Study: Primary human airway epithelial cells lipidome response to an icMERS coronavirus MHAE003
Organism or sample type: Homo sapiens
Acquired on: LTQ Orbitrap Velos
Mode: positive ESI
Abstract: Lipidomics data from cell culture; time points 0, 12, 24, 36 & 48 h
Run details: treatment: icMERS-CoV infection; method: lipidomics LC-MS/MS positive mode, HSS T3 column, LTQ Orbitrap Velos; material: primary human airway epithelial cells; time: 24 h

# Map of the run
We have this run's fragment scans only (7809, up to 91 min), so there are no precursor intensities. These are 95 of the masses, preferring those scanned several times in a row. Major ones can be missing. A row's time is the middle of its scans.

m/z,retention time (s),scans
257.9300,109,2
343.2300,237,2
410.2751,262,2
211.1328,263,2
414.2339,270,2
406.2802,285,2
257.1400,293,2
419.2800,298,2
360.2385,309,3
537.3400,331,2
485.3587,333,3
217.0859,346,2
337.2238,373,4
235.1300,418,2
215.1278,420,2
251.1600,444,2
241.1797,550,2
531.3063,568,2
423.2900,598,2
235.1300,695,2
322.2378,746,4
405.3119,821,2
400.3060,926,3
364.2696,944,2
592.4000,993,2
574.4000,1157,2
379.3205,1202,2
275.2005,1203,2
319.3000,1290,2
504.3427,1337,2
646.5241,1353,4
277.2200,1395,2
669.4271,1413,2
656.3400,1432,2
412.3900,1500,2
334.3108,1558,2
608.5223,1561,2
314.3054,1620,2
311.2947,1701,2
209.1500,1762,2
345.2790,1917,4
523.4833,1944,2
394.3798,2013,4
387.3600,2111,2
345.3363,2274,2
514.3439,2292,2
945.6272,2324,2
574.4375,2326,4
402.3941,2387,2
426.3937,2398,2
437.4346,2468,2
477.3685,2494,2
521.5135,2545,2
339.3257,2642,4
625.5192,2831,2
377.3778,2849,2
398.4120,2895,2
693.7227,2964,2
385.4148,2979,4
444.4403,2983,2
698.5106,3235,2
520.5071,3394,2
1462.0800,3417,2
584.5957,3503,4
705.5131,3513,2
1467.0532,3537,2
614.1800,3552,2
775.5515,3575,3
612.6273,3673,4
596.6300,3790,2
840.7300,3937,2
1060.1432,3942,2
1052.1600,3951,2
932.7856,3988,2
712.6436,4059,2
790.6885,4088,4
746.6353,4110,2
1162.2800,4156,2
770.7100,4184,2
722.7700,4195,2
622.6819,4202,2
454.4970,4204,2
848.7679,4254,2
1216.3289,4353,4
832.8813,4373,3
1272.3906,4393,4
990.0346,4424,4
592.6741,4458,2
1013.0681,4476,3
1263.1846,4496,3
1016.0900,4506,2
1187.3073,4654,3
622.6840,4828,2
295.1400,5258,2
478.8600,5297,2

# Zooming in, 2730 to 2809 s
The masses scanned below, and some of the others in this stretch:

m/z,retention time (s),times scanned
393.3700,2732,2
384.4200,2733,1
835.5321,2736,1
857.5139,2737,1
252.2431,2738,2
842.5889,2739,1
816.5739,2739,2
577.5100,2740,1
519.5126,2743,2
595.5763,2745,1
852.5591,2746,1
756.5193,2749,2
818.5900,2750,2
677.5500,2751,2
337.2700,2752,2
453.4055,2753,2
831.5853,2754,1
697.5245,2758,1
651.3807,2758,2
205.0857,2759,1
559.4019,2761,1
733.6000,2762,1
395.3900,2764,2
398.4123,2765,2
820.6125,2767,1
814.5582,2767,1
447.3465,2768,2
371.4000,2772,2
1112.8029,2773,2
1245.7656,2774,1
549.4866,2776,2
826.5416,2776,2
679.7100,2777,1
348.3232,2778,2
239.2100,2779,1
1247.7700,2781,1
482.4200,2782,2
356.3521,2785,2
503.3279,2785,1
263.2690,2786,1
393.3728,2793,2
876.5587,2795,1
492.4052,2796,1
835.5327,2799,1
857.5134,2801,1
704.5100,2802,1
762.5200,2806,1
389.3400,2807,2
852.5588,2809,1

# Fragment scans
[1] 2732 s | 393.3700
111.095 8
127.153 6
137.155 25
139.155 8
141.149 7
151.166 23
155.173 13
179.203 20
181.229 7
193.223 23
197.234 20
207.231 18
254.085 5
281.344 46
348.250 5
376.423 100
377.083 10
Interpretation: Tentative composition C26H49O2+. This scan alone may not settle the call. Much of the strong signal is not assigned to this ion.

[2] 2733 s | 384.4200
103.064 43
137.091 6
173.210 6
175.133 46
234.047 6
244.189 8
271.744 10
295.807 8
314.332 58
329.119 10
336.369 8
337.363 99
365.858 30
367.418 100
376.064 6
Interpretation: Tentative composition C25H54NO+. This scan alone may not settle the call. Much of the strong signal is not assigned to this ion.

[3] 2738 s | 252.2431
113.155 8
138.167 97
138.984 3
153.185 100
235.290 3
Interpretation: The ion is C15H30N3+. This scan alone may not settle the call. Much of the strong signal is not assigned to this ion.

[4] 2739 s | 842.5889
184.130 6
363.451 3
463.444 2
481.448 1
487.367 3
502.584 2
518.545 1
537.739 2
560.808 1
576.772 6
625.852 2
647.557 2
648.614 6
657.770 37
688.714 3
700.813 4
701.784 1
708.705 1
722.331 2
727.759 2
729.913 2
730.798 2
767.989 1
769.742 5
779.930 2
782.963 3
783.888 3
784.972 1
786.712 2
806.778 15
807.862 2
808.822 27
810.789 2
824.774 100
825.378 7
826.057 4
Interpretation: Tentative composition C46H85NO10P+. This scan alone may not settle the call. Much of the strong signal is not assigned to this ion.

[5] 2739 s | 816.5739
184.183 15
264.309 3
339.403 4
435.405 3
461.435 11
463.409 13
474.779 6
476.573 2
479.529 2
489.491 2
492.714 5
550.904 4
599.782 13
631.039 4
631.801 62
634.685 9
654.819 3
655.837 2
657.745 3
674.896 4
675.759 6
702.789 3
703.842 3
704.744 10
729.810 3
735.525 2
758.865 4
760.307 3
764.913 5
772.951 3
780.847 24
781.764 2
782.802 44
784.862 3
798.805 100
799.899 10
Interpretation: The ion is C44H83NO10P+. This scan alone may not settle the call. Much of the strong signal is not assigned to this ion.

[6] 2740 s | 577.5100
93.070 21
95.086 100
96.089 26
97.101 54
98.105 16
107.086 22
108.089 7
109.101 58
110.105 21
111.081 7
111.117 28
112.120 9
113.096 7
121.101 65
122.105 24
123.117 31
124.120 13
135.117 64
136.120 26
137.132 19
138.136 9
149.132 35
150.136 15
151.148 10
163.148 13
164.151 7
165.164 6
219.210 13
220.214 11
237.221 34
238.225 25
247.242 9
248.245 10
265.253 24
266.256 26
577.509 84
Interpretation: Ranked ion formulas (unconfirmed): C37H70O2P+, score 0.81. Low-mass fragments fit 165.164 C12H21+, 163.148 C12H19+, 151.148 C11H19+, 149.132 C11H17+, 137.132 C10H17+, 135.117 C10H15+, 123.117 C9H15+, 121.101 C9H13+, 111.117 C8H15+, 109.101 C8H13+, 107.086 C8H11+, 97.101 C7H13+, 95.086 C7H11+, 93.070 C7H9+.

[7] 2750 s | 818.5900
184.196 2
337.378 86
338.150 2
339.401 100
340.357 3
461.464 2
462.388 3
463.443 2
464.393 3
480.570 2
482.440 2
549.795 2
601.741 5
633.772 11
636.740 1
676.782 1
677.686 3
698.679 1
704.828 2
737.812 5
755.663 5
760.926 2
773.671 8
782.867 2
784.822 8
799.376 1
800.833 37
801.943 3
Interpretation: Tentative composition C44H85NO10P+. This scan alone may not settle the call. Much of the strong signal is not assigned to this ion.

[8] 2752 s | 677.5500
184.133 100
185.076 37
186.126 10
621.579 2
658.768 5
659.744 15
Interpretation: Tentative composition C45H73O4+. This scan alone may not settle the call. Much of the strong signal is not assigned to this ion.

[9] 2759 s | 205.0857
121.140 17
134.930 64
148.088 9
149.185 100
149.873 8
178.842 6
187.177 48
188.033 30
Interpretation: Tentative composition C12H13O3+. This scan alone may not settle the call. Much of the strong signal is not assigned to this ion.

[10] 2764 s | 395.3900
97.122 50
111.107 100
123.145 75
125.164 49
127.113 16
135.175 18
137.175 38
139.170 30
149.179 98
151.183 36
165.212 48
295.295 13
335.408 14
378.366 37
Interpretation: The ion is C26H51O2+. This scan alone may not settle the call. Much of the strong signal is not assigned to this ion.

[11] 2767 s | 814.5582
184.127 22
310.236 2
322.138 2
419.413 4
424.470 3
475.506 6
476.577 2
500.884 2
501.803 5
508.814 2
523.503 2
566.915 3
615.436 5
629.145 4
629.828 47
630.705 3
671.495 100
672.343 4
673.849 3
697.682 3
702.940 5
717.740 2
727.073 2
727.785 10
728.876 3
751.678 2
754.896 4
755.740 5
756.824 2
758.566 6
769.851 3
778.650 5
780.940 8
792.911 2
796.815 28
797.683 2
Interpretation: Tentative composition C44H81NO10P+.

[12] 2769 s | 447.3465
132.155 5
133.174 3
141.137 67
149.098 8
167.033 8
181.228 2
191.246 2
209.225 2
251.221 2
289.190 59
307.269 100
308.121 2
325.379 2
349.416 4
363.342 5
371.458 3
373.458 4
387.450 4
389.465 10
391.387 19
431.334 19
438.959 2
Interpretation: Tentative composition C28H47O4+. This scan alone may not settle the call. Much of the strong signal is not assigned to this ion.

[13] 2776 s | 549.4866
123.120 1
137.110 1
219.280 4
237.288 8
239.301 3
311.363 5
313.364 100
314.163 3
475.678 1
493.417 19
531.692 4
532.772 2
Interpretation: The ion is C35H65O4+. This scan alone may not settle the call. Much of the strong signal is not assigned to this ion.

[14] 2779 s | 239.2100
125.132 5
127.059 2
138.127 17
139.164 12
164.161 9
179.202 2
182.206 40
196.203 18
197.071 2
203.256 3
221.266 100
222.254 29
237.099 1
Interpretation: Tentative composition C14H27N2O+. This scan alone may not settle the call. Much of the strong signal is not assigned to this ion.

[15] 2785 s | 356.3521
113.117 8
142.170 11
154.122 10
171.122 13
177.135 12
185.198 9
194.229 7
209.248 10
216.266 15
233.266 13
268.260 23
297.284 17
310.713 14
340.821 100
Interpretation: Tentative composition C22H46NO2+. Much of the strong signal is not assigned to this ion.

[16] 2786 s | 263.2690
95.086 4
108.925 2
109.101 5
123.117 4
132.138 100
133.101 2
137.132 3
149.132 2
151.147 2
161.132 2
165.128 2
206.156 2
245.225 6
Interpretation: Tentative composition C14H35N2O2+.
Peak assignments: m/z 95.086 C7H11+; m/z 109.101 C8H13+; m/z 123.117 C9H15+; m/z 132.138 C7H18NO+ (loss of C7H17NO)

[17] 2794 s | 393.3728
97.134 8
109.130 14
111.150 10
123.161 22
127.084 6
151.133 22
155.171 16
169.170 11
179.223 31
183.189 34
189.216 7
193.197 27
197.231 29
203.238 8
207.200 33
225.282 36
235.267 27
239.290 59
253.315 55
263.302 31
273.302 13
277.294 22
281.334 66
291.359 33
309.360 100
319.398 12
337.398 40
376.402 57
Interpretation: Tentative composition C26H49O2+. This scan alone may not settle the call. Much of the strong signal is not assigned to this ion.

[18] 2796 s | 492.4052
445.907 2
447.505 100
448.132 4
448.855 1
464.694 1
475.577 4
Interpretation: Tentative composition C30H54NO4+. This scan alone may not settle the call. Much of the strong signal is not assigned to this ion.

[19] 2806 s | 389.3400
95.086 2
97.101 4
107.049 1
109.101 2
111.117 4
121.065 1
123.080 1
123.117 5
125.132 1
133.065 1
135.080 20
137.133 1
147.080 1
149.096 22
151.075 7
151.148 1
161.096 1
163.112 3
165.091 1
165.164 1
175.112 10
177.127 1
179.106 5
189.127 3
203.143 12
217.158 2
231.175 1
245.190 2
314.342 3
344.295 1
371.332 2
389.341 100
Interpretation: Tentative composition C26H45O2+.
Peak assignments: m/z 95.086 C7H11+; m/z 97.101 C7H13+; m/z 107.049 C7H7O+; m/z 109.101 C8H13+; m/z 111.117 C8H15+; m/z 123.117 C9H15+; m/z 125.132 C9H17+; m/z 135.080 C9H11O+; m/z 137.133 C10H17+; m/z 147.080 C10H11O+; m/z 149.096 C10H13O+; m/z 151.075 C9H11O2+; m/z 161.096 C11H13O+; m/z 163.112 C11H15O+; m/z 165.091 C10H13O2+; m/z 175.112 C12H15O+; m/z 177.127 C12H17O+; m/z 179.106 C11H15O2+; m/z 189.127 C13H17O+; m/z 203.143 C14H19O+ (loss of C12H26O); m/z 217.158 C15H21O+ (loss of C11H24O); m/z 245.190 C17H25O+ (loss of C9H20O); m/z 371.332 C26H43O+ (loss of H2O); m/z 389.341 C26H45O2+ precursor

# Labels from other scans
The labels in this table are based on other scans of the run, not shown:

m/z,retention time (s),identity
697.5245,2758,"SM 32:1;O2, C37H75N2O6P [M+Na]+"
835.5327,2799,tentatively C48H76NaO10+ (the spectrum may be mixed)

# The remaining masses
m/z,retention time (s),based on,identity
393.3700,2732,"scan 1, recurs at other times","tentatively C26H49O2+ (the spectrum may be mixed) (perhaps background, or a peak's tail)"
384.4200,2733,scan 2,tentatively C25H54NO+ (the spectrum may be mixed)
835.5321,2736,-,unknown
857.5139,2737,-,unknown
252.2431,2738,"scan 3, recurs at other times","probably C15H30N3+ (the spectrum may be mixed) (perhaps background, or a peak's tail)"
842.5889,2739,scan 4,tentatively C46H85NO10P+ (the spectrum may be mixed)
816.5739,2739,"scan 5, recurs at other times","probably C44H83NO10P+ (the spectrum may be mixed) (perhaps background, or a peak's tail)"
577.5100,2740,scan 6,unknown
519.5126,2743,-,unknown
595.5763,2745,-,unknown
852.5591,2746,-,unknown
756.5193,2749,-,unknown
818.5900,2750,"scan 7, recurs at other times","tentatively C44H85NO10P+ (the spectrum may be mixed) (perhaps background, or a peak's tail)"
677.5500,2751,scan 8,tentatively C45H73O4+ (the spectrum may be mixed)
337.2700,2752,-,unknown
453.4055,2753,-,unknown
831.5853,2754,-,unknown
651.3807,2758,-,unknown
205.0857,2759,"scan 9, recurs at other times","tentatively C12H13O3+ (the spectrum may be mixed) (perhaps background, or a peak's tail)"
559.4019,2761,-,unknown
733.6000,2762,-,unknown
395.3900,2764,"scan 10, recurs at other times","probably C26H51O2+ (the spectrum may be mixed) (perhaps background, or a peak's tail)"
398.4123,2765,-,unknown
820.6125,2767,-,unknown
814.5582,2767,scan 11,tentatively C44H81NO10P+
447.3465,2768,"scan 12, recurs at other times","tentatively C28H47O4+ (the spectrum may be mixed) (perhaps background, or a peak's tail)"
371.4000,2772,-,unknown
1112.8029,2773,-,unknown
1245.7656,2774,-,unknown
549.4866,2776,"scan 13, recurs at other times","probably C35H65O4+ (the spectrum may be mixed) (perhaps background, or a peak's tail)"
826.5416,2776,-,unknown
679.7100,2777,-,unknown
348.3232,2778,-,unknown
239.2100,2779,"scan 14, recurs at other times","tentatively C14H27N2O+ (the spectrum may be mixed) (perhaps background, or a peak's tail)"
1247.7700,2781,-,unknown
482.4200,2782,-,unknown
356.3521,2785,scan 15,tentatively C22H46NO2+ (the spectrum may be mixed)
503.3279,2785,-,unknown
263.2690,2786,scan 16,tentatively C14H35N2O2+
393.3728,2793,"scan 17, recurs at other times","tentatively C26H49O2+ (the spectrum may be mixed) (perhaps background, or a peak's tail)"
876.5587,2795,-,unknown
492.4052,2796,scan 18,tentatively C30H54NO4+ (the spectrum may be mixed)
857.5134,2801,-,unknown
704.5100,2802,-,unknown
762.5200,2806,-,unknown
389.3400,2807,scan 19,tentatively C26H45O2+
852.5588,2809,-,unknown